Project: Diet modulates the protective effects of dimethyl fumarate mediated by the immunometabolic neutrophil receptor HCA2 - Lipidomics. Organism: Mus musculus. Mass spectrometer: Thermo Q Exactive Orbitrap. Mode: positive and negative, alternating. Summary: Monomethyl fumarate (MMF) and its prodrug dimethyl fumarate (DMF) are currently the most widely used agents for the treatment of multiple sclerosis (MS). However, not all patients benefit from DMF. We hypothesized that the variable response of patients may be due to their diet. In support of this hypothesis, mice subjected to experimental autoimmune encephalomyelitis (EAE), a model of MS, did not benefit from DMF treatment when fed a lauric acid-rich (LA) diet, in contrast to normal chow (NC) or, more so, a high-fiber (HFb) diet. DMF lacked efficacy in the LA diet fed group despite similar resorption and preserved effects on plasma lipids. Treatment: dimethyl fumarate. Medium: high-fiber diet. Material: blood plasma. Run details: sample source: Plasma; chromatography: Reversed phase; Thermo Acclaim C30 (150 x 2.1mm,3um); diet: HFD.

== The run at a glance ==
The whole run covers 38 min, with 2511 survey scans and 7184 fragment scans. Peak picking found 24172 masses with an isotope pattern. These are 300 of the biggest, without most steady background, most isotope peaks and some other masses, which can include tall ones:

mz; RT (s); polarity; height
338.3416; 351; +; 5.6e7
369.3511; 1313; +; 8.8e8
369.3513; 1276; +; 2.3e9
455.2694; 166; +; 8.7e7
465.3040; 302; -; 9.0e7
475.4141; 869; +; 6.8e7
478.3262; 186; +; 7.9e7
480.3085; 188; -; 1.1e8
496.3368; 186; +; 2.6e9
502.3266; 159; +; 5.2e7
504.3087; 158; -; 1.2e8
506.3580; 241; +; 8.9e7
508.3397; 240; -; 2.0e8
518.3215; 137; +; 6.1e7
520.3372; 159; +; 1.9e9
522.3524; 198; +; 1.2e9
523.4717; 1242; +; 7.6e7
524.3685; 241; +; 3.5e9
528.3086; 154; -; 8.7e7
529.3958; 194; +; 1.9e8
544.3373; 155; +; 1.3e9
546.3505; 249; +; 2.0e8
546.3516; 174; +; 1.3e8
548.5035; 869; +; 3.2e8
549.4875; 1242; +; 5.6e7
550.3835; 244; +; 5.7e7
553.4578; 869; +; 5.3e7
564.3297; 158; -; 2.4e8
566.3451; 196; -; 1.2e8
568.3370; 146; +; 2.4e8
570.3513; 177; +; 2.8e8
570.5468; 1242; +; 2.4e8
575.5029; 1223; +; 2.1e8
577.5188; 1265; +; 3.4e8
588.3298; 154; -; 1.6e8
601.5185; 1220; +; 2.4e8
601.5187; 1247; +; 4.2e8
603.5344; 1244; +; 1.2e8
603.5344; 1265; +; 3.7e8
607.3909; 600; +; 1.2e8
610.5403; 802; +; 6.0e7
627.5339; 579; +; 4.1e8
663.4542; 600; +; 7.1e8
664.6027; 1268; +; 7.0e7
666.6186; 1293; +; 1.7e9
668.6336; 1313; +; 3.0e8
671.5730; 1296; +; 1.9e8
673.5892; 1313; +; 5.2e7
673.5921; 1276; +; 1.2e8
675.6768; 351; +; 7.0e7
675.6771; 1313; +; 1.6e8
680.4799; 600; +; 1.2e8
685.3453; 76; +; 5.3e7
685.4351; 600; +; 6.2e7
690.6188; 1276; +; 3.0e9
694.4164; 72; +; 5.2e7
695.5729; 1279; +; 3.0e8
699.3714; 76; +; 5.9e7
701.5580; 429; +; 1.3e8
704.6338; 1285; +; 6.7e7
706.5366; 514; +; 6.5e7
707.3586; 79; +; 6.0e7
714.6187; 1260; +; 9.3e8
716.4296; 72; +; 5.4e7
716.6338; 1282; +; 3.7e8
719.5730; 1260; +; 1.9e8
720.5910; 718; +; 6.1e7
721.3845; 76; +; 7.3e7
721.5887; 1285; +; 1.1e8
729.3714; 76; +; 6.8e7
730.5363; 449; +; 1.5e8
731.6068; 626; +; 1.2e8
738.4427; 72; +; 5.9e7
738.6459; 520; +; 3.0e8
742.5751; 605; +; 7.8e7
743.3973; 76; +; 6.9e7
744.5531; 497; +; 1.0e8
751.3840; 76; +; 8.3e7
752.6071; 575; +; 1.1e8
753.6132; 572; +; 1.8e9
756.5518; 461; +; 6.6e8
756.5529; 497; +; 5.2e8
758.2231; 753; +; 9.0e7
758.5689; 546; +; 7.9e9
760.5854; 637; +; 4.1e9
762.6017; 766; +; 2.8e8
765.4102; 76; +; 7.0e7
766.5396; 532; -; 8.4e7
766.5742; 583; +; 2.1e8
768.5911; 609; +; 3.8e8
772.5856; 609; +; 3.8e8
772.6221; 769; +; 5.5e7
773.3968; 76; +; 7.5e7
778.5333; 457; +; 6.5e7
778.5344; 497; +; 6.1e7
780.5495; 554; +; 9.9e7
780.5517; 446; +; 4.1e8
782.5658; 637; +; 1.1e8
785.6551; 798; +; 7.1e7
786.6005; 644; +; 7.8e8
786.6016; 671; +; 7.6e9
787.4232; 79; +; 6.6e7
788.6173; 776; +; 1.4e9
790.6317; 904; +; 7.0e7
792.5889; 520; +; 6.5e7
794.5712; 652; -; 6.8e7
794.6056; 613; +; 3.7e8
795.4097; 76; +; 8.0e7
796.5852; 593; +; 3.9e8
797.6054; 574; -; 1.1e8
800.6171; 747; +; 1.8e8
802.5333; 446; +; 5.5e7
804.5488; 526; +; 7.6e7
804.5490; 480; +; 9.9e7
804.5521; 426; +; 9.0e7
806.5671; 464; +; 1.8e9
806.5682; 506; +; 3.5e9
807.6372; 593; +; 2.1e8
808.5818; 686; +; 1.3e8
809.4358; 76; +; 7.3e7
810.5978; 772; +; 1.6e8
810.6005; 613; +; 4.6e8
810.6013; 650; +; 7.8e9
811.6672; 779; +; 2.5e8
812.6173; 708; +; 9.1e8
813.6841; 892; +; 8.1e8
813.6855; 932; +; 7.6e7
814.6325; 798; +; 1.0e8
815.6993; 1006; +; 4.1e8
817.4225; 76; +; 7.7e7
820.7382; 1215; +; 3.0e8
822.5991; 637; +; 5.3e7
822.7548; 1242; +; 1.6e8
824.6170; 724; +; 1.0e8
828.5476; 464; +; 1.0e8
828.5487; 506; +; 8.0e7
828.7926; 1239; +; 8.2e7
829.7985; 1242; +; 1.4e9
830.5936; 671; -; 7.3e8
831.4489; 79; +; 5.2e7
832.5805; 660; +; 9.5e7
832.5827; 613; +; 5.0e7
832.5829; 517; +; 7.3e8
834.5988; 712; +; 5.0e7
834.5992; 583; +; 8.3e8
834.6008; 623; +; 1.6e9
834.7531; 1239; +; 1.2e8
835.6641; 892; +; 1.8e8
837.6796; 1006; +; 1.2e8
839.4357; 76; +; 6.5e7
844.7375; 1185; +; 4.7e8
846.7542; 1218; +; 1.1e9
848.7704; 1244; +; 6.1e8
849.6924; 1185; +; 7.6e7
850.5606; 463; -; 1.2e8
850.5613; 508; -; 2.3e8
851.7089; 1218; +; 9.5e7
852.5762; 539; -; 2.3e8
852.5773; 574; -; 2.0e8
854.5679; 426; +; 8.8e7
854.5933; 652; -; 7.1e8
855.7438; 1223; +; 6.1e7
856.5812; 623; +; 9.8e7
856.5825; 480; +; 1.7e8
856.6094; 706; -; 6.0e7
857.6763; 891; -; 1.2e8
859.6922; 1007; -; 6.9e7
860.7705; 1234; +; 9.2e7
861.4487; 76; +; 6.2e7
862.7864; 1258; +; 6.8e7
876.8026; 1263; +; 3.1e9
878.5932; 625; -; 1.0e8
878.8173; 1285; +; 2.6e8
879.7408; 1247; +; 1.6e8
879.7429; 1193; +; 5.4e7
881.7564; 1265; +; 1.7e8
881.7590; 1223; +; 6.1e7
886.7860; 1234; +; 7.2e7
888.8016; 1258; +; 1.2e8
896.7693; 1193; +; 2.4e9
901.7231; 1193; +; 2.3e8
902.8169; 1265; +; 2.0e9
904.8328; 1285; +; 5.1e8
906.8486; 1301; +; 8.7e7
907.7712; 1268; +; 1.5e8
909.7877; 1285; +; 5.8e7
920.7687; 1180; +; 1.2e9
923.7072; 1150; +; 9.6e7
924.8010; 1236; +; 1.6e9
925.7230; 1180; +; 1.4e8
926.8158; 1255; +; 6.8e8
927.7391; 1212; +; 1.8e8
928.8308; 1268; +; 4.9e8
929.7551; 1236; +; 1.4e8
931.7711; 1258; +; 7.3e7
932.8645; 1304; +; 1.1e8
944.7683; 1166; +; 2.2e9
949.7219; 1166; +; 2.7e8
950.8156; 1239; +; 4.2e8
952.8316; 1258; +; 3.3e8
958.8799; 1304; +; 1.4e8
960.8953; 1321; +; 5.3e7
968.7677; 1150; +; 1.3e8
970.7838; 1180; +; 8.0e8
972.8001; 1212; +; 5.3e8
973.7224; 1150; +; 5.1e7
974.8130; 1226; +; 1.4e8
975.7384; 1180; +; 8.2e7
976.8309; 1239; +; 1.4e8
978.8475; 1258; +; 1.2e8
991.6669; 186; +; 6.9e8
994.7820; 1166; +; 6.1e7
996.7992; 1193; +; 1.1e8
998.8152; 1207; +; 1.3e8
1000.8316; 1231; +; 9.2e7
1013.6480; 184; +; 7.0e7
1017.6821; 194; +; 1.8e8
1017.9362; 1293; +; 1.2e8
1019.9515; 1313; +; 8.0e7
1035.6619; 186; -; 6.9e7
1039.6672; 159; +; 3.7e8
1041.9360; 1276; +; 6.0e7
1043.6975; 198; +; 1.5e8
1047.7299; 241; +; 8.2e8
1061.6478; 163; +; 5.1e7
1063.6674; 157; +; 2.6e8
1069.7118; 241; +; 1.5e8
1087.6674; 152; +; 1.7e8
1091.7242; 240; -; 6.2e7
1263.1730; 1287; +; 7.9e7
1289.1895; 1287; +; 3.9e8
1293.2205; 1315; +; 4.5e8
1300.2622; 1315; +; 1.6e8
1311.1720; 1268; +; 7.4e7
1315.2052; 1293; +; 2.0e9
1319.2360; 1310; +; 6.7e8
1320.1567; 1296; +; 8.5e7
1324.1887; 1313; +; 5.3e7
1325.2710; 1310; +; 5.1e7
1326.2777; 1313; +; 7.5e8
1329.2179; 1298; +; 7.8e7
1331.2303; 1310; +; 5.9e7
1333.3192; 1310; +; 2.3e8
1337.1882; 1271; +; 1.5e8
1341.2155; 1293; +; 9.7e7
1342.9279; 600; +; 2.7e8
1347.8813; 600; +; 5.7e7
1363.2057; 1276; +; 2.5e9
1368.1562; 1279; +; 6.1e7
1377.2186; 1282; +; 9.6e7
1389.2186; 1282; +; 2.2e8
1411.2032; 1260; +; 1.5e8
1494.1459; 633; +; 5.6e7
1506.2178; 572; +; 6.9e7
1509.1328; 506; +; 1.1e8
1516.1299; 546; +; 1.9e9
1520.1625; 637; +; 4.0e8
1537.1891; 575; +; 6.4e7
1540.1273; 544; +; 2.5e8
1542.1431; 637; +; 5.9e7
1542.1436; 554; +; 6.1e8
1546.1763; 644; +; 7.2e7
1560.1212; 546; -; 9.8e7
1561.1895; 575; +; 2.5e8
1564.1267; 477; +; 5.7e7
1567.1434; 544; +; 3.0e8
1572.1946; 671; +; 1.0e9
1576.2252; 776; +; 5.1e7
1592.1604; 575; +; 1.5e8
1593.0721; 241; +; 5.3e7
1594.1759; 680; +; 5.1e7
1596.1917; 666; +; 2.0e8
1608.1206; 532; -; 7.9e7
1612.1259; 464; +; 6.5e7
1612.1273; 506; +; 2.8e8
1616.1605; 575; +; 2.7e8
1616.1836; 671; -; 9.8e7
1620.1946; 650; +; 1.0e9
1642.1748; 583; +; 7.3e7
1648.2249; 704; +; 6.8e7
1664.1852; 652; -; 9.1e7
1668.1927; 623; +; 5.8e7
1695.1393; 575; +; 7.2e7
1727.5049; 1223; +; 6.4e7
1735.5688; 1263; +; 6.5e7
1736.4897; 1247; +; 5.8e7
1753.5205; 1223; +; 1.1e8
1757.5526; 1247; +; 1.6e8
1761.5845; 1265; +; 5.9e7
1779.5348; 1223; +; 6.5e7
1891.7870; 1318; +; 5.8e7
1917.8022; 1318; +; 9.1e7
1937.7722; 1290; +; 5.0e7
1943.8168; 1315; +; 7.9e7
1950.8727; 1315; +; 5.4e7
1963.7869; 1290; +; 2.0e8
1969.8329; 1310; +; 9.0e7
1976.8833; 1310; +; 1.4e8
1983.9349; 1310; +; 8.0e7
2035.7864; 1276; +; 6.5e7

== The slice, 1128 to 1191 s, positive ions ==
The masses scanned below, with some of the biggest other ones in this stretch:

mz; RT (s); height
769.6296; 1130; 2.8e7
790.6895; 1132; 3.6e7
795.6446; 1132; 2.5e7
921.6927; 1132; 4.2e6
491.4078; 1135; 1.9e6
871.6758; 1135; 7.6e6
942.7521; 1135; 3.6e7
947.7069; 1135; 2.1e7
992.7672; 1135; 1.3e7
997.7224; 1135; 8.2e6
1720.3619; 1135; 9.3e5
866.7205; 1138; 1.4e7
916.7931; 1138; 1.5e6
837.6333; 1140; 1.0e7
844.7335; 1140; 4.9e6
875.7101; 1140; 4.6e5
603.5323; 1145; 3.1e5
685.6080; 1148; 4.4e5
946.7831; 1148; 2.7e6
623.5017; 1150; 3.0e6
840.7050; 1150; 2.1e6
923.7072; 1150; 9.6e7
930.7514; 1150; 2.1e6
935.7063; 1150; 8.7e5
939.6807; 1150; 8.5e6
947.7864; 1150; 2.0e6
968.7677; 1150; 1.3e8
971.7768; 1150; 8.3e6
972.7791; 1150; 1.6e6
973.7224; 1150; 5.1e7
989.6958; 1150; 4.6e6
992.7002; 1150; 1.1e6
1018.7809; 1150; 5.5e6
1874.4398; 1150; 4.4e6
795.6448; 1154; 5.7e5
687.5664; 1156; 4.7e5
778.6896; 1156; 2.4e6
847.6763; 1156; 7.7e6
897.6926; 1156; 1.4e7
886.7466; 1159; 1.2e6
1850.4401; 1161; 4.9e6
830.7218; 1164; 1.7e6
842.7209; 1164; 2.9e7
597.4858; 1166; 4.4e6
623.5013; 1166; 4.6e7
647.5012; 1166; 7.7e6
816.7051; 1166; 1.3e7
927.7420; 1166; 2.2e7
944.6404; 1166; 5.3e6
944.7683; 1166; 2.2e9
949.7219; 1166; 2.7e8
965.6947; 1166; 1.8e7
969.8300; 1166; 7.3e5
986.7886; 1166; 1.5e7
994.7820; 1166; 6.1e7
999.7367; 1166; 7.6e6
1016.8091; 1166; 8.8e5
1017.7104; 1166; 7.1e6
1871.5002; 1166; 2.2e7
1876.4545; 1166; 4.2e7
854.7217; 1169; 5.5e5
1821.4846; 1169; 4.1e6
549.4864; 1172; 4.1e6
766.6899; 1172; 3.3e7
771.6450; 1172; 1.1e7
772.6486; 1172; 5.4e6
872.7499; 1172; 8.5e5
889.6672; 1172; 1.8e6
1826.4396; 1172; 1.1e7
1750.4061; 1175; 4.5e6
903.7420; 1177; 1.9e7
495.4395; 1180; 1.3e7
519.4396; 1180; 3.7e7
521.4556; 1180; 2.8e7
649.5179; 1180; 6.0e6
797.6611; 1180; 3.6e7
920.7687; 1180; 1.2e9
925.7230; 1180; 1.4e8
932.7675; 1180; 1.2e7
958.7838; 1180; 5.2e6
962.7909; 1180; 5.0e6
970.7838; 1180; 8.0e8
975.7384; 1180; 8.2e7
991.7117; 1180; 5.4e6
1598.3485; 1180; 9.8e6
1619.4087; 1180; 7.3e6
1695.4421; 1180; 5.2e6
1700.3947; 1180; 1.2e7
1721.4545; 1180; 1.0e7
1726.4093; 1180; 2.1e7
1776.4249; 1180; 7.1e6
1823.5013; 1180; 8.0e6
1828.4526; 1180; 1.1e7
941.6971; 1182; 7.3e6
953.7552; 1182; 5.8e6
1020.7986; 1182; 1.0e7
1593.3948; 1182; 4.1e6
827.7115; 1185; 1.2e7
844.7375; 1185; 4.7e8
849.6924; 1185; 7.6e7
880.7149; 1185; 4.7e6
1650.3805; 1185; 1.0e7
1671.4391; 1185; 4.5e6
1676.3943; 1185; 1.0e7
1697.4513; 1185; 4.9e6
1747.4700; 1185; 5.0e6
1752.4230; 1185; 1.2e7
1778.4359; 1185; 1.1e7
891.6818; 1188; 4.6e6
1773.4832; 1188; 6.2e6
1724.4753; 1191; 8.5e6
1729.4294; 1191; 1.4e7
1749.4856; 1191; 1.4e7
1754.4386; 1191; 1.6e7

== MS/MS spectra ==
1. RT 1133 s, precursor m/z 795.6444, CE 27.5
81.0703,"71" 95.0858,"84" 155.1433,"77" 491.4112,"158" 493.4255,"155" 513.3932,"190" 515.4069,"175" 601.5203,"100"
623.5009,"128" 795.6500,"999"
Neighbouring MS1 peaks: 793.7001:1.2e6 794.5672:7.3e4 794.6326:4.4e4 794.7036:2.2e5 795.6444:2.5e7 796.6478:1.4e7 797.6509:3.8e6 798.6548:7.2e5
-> Likely formula C49H88O6 ([M+Na]+, ion C49H88NaO6+). (p = 0.92) Class: Glycerolipids.

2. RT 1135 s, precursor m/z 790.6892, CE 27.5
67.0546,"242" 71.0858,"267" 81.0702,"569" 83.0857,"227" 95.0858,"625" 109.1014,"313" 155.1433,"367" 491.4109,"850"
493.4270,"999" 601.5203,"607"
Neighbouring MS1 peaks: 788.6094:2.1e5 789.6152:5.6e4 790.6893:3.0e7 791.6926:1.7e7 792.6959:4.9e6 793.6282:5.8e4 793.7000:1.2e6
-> Appears at about the same time as scan 1, and the two masses fit one molecule, C49H88O6, as [M+Na]+ there and [M+NH4]+ here. [M+NH4]+ of TG 46:3, C49H88O6 (rule-based lipid annotation). Only the total of carbons and double bonds is known.

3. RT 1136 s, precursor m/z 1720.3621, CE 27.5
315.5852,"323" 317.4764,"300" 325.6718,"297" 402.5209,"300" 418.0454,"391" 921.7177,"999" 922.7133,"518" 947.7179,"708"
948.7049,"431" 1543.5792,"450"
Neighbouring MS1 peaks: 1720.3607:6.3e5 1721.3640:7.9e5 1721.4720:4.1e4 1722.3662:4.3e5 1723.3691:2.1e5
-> Ion formula C110H184NaO12+; adduct and structure open. Another ion of the same compound would help confirm this. Much of the strong signal is not assigned to this ion.

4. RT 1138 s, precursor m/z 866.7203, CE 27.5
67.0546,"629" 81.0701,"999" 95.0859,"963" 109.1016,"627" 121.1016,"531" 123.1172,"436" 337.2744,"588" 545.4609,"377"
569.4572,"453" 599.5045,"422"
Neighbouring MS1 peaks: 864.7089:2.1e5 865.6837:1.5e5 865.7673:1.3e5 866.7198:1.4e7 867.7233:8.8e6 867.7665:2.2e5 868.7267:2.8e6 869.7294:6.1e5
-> Fragment formulas: 109.1016 C8H13+, 95.0859 C7H11+, 81.0701 C6H9+, 67.0546 C5H7+. Ion formula C55H96NO6+; adduct and structure open. (p = 1.00)

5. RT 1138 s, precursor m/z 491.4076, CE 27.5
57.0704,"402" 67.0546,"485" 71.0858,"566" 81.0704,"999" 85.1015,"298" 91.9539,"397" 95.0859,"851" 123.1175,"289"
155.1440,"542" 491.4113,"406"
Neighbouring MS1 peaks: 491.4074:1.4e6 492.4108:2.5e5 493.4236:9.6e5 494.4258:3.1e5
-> Fragments: 95.0859 C7H11+, 81.0704 C6H9+, 71.0858 C5H11+. Ion formula C31H55O4+; adduct and structure open. (p = 0.91)

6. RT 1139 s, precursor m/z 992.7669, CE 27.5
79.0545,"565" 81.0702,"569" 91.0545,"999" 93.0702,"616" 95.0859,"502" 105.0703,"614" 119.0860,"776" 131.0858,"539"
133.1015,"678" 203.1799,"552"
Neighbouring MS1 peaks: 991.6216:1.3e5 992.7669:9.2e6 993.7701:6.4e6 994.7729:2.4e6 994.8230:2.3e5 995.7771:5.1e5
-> Level 3: TG 62:14 | C65H98O6 | [M+NH4]+. Sum composition; the individual chains are not resolved.

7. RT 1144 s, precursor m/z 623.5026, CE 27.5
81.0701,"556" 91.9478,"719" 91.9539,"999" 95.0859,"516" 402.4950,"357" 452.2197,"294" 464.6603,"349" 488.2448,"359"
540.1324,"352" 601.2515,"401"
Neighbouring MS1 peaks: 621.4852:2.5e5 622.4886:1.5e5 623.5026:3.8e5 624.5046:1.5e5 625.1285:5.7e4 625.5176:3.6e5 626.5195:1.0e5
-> Ion formula C41H67O4+; adduct and structure open. This scan alone may not settle the call. Much of the strong signal is not assigned to this ion.

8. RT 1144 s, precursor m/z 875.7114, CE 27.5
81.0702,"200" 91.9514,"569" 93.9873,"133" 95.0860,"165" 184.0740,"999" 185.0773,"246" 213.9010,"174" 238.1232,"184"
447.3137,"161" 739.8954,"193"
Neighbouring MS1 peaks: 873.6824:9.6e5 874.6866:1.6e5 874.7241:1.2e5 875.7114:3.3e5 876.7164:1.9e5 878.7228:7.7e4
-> By mass alone: 95.0860 C7H11+, 81.0702 C6H9+. No confident formula. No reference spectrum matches.

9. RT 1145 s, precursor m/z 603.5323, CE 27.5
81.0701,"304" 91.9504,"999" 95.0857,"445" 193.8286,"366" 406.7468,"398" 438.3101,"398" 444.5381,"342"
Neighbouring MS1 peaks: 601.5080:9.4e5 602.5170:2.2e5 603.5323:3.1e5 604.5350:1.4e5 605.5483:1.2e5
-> Best ion formula, uncertain: C39H71O4+. This scan alone may not settle the call. Much of the strong signal is not assigned to this ion.

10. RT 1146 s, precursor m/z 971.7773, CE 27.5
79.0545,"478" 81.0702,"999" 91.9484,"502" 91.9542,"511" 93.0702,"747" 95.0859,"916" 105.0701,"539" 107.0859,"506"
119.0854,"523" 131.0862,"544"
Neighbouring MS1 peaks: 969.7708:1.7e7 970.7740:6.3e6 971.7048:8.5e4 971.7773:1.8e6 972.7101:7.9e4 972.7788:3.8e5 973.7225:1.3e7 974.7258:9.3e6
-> Best ion formula, uncertain: C62H103N2O6+. Another ion of the same compound would help confirm this. (p = 0.58)

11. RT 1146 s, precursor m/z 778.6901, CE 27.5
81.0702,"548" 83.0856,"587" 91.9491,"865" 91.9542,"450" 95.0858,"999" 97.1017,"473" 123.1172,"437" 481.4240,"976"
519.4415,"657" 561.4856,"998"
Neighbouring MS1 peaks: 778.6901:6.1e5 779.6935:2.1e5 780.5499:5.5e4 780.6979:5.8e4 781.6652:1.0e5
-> Fragment formulas: 561.4856 C36H65O4+, 481.4240 C30H57O4+, 95.0858 C7H11+. Level 3: TG 45:2 | C48H88O6 | [M+NH4]+. Only the total of carbons and double bonds is known.

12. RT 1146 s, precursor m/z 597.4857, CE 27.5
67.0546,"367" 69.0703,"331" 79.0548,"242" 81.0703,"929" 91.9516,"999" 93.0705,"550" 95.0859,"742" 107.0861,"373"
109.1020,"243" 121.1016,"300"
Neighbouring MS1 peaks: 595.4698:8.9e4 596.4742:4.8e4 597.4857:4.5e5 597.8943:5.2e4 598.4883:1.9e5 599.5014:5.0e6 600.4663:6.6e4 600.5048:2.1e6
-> By mass alone: 107.0861 C8H11+, 95.0859 C7H11+, 93.0705 C7H9+, 81.0703 C6H9+, 67.0546 C5H7+. No confident formula. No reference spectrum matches.

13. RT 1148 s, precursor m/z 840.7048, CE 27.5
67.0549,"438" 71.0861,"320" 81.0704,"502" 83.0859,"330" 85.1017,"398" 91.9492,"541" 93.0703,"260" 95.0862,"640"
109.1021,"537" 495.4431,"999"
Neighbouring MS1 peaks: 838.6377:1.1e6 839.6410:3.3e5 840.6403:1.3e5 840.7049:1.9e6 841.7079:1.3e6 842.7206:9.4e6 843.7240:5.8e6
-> Likely formula C53H90O6 ([M+NH4]+, ion C53H94NO6+). (p = 0.90)

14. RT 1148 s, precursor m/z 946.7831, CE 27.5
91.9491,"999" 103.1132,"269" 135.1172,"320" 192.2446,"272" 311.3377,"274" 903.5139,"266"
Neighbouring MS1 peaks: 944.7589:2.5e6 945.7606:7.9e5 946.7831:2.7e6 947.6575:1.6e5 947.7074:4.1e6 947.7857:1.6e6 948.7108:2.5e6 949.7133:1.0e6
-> Best ion formula, uncertain: C61H104NO6+. This scan alone may not settle the call. Much of the strong signal is not assigned to this ion.

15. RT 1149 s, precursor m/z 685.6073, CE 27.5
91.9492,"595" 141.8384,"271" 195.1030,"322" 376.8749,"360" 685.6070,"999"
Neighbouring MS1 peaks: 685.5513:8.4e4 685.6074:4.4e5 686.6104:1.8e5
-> Likely inorganic or metal-containing ion. (p = 0.65)

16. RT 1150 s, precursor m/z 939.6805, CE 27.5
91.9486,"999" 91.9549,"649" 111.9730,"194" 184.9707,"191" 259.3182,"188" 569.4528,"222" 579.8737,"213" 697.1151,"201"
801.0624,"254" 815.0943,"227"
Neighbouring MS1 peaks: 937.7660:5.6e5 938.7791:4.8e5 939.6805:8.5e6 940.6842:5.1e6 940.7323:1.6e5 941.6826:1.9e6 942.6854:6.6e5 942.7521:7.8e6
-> Best ion formula, uncertain: C59H96KO6+. Another ion of the same compound would help confirm this. Much of the strong signal is not assigned to this ion.

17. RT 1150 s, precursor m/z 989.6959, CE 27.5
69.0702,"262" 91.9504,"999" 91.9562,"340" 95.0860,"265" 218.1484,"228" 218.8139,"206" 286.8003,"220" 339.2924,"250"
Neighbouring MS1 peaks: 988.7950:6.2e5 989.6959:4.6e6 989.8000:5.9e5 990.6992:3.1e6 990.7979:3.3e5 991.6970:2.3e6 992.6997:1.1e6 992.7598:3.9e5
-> Best ion formula, uncertain: C63H98KO6+. Another ion of the same compound would help confirm this. Much of the strong signal is not assigned to this ion.

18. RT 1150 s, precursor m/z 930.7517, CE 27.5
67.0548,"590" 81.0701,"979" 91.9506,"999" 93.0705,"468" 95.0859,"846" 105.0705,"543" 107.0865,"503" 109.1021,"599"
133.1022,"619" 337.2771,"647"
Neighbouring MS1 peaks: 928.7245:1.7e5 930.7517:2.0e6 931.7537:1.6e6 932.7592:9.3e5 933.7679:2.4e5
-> Best ion formula, uncertain: C60H100NO6+. (p = 0.58)

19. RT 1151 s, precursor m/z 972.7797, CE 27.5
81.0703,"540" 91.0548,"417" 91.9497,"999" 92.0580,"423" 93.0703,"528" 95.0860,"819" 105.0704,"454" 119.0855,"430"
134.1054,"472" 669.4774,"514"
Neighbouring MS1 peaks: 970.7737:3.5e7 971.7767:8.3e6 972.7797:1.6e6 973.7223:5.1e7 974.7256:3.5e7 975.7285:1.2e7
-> Peaks explained: 105.0704 C8H9+, 95.0860 C7H11+, 93.0703 C7H9+, 81.0703 C6H9+. Best ion formula, uncertain: C59H107NO7P+. (p = 0.55)

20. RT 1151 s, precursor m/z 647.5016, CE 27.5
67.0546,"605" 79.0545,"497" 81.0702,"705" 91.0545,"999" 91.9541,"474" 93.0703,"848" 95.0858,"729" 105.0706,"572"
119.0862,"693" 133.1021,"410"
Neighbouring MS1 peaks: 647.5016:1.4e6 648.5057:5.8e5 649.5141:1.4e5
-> Likely formula C43H68O5 ([M+H-H2O]+, ion C43H67O4+). This scan alone may not settle the call. (p = 0.82)

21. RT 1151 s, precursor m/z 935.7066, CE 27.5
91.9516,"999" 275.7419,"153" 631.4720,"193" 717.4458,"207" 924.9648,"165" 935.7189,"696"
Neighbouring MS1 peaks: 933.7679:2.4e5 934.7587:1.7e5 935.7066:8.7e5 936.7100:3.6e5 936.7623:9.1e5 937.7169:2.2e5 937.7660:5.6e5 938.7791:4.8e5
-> Best ion formula, uncertain: C60H96NaO6+. Another ion of the same compound would help confirm this. Much of the strong signal is not assigned to this ion.

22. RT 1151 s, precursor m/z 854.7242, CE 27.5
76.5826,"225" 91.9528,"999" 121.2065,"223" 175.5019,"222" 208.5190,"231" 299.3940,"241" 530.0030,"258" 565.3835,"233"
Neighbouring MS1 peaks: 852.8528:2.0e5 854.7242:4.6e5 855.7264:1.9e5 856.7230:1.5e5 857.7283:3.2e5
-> Ion formula C54H96NO6+; adduct and structure open. This scan alone may not settle the call. Much of the strong signal is not assigned to this ion.

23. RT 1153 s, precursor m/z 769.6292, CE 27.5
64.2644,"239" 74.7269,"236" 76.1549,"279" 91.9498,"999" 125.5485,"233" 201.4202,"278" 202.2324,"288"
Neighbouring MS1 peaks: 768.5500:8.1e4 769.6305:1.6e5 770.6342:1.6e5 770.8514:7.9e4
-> Best ion formula, uncertain: C47H86NaO6+. This scan alone may not settle the call. Much of the strong signal is not assigned to this ion.

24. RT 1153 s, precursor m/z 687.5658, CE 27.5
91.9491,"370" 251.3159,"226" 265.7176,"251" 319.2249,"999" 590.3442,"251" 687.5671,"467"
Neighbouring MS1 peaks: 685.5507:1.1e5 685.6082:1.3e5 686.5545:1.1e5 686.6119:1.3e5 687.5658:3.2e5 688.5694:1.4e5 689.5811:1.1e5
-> Best ion formula, uncertain: C45H76NaO3+. This scan alone may not settle the call.

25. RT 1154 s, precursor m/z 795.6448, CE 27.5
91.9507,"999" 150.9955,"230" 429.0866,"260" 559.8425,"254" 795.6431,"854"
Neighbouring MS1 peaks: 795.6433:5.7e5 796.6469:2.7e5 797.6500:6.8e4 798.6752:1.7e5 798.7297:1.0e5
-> Ion formula C49H88NaO6+; adduct and structure open. This scan alone may not settle the call. Much of the strong signal is not assigned to this ion.

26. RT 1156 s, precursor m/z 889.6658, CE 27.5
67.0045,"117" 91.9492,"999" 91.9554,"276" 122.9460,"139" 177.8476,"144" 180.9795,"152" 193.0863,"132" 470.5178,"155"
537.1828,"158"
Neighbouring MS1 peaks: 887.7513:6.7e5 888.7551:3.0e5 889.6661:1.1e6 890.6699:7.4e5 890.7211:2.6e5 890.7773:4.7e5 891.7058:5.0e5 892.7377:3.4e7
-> Best ion formula, uncertain: C55H94KO6+. Another ion of the same compound would help confirm this. Much of the strong signal is not assigned to this ion.

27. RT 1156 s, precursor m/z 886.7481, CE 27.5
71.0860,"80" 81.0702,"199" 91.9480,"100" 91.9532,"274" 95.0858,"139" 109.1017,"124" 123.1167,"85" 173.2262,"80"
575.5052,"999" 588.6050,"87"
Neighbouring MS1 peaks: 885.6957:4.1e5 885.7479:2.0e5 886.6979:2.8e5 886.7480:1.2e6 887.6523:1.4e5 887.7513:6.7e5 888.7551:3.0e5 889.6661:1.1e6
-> Fragments: 575.5052 C37H67O4+, 95.0858 C7H11+, 81.0702 C6H9+. Best ion formula, uncertain: C55H100NO7+.

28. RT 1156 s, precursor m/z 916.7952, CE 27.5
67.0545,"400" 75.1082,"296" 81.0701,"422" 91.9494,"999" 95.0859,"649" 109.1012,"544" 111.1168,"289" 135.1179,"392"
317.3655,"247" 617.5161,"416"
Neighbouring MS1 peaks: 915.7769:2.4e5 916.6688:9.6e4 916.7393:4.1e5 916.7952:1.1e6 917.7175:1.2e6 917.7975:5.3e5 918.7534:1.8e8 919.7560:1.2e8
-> Best ion formula, uncertain: C57H106NO7+. This scan alone may not settle the call. (p = 0.79)

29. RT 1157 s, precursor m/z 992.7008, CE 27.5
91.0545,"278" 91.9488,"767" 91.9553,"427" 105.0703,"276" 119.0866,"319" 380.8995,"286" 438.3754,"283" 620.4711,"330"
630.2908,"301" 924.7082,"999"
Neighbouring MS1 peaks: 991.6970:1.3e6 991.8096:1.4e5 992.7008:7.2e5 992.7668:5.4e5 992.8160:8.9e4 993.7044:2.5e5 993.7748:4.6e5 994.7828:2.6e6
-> By mass alone: 119.0866 C9H11+, 105.0703 C8H9+, 91.0545 C7H7+. Possible markers: 91.0545 (benzyl or tropylium). No confident formula. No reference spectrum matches.

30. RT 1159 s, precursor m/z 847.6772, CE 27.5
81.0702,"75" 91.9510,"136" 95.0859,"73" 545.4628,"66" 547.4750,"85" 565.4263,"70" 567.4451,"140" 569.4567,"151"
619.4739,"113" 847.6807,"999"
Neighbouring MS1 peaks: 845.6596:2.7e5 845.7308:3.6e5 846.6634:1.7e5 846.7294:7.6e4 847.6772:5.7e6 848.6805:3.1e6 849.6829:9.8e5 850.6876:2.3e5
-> Best ion formula, uncertain: C53H92NaO6+.

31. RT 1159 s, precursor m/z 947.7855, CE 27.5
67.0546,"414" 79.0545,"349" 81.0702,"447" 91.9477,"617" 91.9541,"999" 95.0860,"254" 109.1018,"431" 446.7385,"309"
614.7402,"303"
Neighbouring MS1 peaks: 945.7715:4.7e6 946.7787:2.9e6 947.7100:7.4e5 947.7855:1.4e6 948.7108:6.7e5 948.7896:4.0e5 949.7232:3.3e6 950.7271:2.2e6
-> Best ion formula, uncertain: C60H103N2O6+. Another ion of the same compound would help confirm this.

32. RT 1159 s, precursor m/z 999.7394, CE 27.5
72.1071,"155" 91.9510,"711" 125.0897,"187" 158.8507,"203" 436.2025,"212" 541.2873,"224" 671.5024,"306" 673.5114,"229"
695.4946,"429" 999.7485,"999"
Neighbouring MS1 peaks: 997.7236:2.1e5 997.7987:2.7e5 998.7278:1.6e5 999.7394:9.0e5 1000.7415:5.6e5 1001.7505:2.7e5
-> Ion formula C65H100NaO6+; adduct and structure open. Another ion of the same compound would help confirm this.

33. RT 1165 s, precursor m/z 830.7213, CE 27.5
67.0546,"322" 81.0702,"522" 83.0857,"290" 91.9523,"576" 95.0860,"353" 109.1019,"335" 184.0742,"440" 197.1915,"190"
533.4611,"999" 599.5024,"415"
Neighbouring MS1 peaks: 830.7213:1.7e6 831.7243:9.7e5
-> Fragments: 533.4611 C34H61O4+, 81.0702 C6H9+. triacylglycerol; TG 49:4; C52H92O6; [M+NH4]+. Sum composition; the individual chains are not resolved.

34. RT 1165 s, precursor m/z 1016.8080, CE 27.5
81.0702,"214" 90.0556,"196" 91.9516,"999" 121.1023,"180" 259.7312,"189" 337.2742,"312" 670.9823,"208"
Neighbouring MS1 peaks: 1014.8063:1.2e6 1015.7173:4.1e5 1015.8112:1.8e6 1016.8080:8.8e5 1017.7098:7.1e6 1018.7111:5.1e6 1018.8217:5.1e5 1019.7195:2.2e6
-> By mass alone: 121.1023 C9H13+, 90.0556 C3H8NO2+, 81.0702 C6H9+. No confident formula. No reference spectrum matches.

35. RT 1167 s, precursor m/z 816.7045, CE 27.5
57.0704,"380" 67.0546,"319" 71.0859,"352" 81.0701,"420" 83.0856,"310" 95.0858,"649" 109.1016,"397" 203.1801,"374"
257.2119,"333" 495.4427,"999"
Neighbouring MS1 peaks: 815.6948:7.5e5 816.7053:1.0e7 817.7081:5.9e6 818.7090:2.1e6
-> Fragments: 495.4427 C31H59O4+, 203.1801 C15H23+, 109.1016 C8H13+, 95.0858 C7H11+, 81.0701 C6H9+, 57.0704 C4H9+. Likely formula C51H90O6 ([M+NH4]+, ion C51H94NO6+). (p = 0.96) Class: Glycerolipids.

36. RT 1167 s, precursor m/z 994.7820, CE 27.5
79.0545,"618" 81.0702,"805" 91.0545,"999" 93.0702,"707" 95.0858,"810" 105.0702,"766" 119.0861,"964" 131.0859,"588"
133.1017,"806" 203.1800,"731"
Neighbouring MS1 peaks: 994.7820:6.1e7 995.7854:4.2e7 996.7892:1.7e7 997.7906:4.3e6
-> Assigned product ions: 133.1017 C10H13+, 119.0861 C9H11+, 95.0858 C7H11+, 91.0545 C7H7+. Level 3: TG 62:13 | C65H100O6 | [M+NH4]+.

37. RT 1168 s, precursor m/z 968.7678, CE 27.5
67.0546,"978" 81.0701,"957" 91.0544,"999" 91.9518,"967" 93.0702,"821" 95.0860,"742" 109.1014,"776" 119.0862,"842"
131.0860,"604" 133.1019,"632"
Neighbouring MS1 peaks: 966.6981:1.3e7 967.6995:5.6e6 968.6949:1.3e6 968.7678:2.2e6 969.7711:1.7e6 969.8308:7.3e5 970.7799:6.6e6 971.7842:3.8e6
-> This mass peaks at the same time as that of scan 17, and the two masses fit one molecule, C63H98O6, as [M+K]+ there and [M+NH4]+ here. So this ion is probably C63H102NO6+.

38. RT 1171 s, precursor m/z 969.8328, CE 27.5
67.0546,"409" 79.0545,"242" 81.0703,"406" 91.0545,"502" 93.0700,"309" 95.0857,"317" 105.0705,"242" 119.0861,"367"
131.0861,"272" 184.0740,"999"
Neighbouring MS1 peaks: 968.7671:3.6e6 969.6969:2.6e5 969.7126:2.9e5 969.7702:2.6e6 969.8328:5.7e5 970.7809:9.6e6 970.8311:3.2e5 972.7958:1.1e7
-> By mass alone: 119.0861 C9H11+, 95.0857 C7H11+, 91.0545 C7H7+, 81.0703 C6H9+, 67.0546 C5H7+. Possible markers: 91.0545 (benzyl or tropylium). No confident formula. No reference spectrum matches. The spectrum may be mixed.

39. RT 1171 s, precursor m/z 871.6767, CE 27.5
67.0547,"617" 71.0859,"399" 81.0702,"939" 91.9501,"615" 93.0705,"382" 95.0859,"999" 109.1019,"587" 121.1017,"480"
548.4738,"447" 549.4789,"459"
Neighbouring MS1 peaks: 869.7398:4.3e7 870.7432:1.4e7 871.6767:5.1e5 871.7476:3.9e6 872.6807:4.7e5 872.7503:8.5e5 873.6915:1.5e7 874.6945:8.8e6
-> By mass alone: 121.1017 C9H13+, 109.1019 C8H13+, 95.0859 C7H11+, 81.0702 C6H9+, 67.0547 C5H7+. No confident formula. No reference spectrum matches. The spectrum may be mixed.

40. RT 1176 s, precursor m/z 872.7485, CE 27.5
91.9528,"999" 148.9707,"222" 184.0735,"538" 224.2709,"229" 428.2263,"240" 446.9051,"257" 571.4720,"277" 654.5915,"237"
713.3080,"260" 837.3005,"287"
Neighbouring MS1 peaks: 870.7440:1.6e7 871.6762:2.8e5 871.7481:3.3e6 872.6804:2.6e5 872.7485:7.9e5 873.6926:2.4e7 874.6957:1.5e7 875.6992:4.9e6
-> ether phosphatidylcholine; PC O-43:1; C51H102NO7P; [M+H]+.

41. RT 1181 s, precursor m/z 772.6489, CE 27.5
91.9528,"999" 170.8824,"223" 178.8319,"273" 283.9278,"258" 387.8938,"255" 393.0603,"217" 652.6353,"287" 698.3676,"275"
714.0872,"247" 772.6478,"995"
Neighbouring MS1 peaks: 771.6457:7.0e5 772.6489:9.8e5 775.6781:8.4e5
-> Best ion formula, uncertain: C47H88NaO6+. What was isolated is the M+1 isotope of that ion.

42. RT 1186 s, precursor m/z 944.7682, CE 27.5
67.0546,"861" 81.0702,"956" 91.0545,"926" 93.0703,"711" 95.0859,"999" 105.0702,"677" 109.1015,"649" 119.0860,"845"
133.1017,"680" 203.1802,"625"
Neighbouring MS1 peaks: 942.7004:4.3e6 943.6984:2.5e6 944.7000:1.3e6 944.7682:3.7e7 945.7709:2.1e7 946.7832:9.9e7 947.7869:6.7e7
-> Fragments: 119.0860 C9H11+, 95.0859 C7H11+, 93.0703 C7H9+, 91.0545 C7H7+, 81.0702 C6H9+, 67.0546 C5H7+. Likely formula C61H98O6 ([M+NH4]+, ion C61H102NO6+). (p = 0.97)

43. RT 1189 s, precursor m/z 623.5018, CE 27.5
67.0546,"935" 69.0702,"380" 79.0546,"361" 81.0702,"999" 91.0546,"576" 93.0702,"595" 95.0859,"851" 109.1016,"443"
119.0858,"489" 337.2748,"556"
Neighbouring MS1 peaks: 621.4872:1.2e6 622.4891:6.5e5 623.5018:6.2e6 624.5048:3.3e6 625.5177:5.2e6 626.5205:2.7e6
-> Best ion formula, uncertain: C41H67O4+.

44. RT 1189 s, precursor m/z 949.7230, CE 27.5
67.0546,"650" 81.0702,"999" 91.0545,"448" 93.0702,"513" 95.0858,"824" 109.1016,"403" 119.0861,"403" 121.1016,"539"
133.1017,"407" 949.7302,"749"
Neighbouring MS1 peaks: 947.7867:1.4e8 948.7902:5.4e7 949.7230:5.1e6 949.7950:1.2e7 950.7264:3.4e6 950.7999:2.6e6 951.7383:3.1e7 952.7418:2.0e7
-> Appears at about the same time as scan 42, and together they fit one molecule, C61H98O6, as [M+NH4]+ there and [M+Na]+ here. That would make the ion C61H98NaO6+.

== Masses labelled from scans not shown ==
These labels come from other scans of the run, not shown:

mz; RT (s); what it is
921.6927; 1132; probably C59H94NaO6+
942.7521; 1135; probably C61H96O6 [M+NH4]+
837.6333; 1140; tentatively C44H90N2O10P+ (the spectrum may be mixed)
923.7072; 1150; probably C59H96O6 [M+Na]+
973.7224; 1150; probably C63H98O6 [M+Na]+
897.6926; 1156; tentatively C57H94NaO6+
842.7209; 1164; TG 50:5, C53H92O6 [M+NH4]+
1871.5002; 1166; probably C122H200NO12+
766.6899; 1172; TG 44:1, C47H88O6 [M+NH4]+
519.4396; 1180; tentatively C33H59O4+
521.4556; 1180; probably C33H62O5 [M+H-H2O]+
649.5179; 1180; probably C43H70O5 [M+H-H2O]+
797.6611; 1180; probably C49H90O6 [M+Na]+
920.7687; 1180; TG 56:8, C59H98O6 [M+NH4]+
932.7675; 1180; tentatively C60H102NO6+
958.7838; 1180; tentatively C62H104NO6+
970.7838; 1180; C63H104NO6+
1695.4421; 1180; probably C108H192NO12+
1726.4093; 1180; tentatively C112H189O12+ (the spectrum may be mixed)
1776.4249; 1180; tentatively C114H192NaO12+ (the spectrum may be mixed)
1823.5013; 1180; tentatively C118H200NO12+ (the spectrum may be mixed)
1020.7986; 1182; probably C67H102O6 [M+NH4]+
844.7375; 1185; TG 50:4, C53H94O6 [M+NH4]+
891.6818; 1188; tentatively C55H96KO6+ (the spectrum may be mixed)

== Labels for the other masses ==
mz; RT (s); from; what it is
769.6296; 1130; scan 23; tentatively C47H86NaO6+ (the spectrum may be mixed)
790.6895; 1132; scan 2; TG 46:3, C49H88O6 [M+NH4]+
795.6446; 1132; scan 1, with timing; probably [M+Na]+ of the molecule that gives 790.6895 (TG 46:3)
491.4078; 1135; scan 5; C31H55O4+
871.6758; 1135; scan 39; unassigned
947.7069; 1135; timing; probably [M+Na]+ of the molecule that gives 942.7521 (C61H96O6)
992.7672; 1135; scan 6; TG 62:14, C65H98O6 [M+NH4]+
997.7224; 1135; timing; probably [M+Na]+ of the molecule that gives 992.7672 (TG 62:14)
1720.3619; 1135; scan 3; probably C110H184NaO12+ (the spectrum may be mixed)
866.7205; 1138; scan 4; C55H96NO6+
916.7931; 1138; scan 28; tentatively C57H106NO7+
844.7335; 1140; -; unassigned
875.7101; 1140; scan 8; unassigned
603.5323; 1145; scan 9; tentatively C39H71O4+ (the spectrum may be mixed)
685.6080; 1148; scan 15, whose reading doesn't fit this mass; unassigned
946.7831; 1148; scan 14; tentatively C61H104NO6+ (the spectrum may be mixed)
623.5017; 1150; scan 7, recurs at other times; probably C41H67O4+ (the spectrum may be mixed) (perhaps background, or a peak's tail)
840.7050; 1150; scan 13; probably C53H90O6 [M+NH4]+
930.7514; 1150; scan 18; tentatively C60H100NO6+
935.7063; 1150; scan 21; tentatively C60H96NaO6+ (the spectrum may be mixed)
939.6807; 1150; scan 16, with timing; probably [M+K]+ of the molecule that gives 923.7072 (C59H96O6)
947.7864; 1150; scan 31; tentatively C60H103N2O6+
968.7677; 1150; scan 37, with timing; probably [M+NH4]+ of the molecule that gives 973.7224 (C63H98O6)
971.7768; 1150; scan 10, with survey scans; probably an isotope peak of 968.7677, and not the ion that its scan alone suggests
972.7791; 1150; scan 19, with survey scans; probably an isotope peak of 968.7677, and not the ion that its scan alone suggests
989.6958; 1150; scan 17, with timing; probably [M+K]+ of the molecule that gives 973.7224 (C63H98O6)
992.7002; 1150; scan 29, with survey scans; probably an isotope peak of 989.6958
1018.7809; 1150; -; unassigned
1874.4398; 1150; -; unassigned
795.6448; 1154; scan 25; probably C49H88NaO6+ (the spectrum may be mixed)
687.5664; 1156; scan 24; tentatively C45H76NaO3+
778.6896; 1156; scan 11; TG 45:2, C48H88O6 [M+NH4]+
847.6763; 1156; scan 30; tentatively C53H92NaO6+
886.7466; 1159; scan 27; tentatively C55H100NO7+
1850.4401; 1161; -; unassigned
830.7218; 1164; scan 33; TG 49:4, C52H92O6 [M+NH4]+
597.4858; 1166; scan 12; unassigned
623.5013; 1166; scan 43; tentatively C41H67O4+
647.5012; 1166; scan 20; probably C43H68O5 [M+H-H2O]+
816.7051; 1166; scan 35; probably C51H90O6 [M+NH4]+
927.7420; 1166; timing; probably [M+H]+ of the molecule that gives 944.7683 (C61H98O6)
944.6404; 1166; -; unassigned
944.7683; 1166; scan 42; probably C61H98O6 [M+NH4]+
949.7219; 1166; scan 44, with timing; probably [M+Na]+ of the molecule that gives 944.7683 (C61H98O6)
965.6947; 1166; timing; probably [M+K]+ of the molecule that gives 944.7683 (C61H98O6)
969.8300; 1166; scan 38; unassigned
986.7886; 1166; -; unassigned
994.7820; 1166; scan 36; TG 62:13, C65H100O6 [M+NH4]+
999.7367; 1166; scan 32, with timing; probably [M+Na]+ of the molecule that gives 994.7820 (TG 62:13)
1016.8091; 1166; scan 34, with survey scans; probably an isotope peak of 1014.8070
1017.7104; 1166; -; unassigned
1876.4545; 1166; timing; probably [2M+Na]+ of the molecule that gives 944.7683 (C61H98O6)
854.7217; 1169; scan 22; probably C54H96NO6+ (the spectrum may be mixed)
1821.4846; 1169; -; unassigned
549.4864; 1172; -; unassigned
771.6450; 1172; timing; probably [M+Na]+ of the molecule that gives 766.6899 (TG 44:1)
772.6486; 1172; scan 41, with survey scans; probably an isotope peak of 771.6450
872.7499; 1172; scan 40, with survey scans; probably an isotope peak of 868.7369, and not the ion that its scan alone suggests
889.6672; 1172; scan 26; tentatively C55H94KO6+ (the spectrum may be mixed)
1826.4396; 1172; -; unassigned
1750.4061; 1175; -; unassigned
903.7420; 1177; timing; probably [M+H]+ of the molecule that gives 920.7687 (TG 56:8)
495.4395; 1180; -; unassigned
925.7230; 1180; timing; probably [M+Na]+ of the molecule that gives 920.7687 (TG 56:8)
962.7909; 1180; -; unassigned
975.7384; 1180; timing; probably [M+Na]+ of the molecule that gives 970.7838 (C63H100O6)
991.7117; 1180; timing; probably [M+K]+ of the molecule that gives 970.7838 (C63H100O6)
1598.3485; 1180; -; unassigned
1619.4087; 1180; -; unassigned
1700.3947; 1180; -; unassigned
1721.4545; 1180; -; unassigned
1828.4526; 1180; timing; probably [2M+Na]+ of the molecule that gives 920.7687 (TG 56:8)
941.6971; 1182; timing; probably [M+K]+ of the molecule that gives 920.7687 (TG 56:8)
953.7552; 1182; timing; probably [M+H]+ of the molecule that gives 970.7838 (C63H100O6)
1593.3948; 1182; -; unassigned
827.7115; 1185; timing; probably [M+H]+ of the molecule that gives 844.7375 (TG 50:4)
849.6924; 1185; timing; probably [M+Na]+ of the molecule that gives 844.7375 (TG 50:4)
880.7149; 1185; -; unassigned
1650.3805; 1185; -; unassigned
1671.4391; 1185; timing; probably [2M+NH4]+ of the molecule that gives 844.7375 (TG 50:4)
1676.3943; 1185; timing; probably [2M+Na]+ of the molecule that gives 844.7375 (TG 50:4)
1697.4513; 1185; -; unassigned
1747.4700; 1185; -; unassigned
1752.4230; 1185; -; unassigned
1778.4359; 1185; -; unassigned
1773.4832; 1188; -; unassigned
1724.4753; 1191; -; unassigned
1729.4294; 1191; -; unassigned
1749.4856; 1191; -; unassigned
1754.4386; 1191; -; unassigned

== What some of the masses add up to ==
- At 1132 s, 2 masses probably come from one molecule, TG 46:3 (C49H88O6): 790.6895 [M+NH4]+ and 795.6446 [M+Na]+.
- At 1135 s, 2 masses probably come from one molecule, TG 62:14 (C65H98O6): 992.7672 [M+NH4]+ and 997.7224 [M+Na]+.
- At 1135 s, 2 masses probably come from one molecule, C61H96O6: 942.7521 [M+NH4]+ and 947.7069 [M+Na]+.
- At 1150 s, 2 masses probably come from one molecule, C59H96O6: 923.7072 [M+Na]+ and 939.6807 [M+K]+.
- At 1150 s, 3 masses probably come from one molecule, C63H98O6: 973.7224 [M+Na]+, 968.7677 [M+NH4]+ and 989.6958 [M+K]+.
- At 1166 s, 2 masses probably come from one molecule, TG 62:13 (C65H100O6): 994.7820 [M+NH4]+ and 999.7367 [M+Na]+.
- At 1166 s, 5 masses probably come from one molecule, C61H98O6: 944.7683 [M+NH4]+, 927.7420 [M+H]+, 949.7219 [M+Na]+, 965.6947 [M+K]+ and 1876.4545 [2M+Na]+.
- At 1172 s, 2 masses probably come from one molecule, TG 44:1 (C47H88O6): 766.6899 [M+NH4]+ and 771.6450 [M+Na]+.
- At 1180 s, 5 masses probably come from one molecule, TG 56:8 (C59H98O6): 920.7687 [M+NH4]+, 903.7420 [M+H]+, 925.7230 [M+Na]+, 941.6971 [M+K]+ and 1828.4526 [2M+Na]+.
- At 1180 s, 4 masses probably come from one molecule, C63H100O6: 970.7838 [M+NH4]+, 953.7552 [M+H]+, 975.7384 [M+Na]+ and 991.7117 [M+K]+.
- At 1185 s, 5 masses probably come from one molecule, TG 50:4 (C53H94O6): 844.7375 [M+NH4]+, 827.7115 [M+H]+, 849.6924 [M+Na]+, 1676.3943 [2M+Na]+ and 1671.4391 [2M+NH4]+.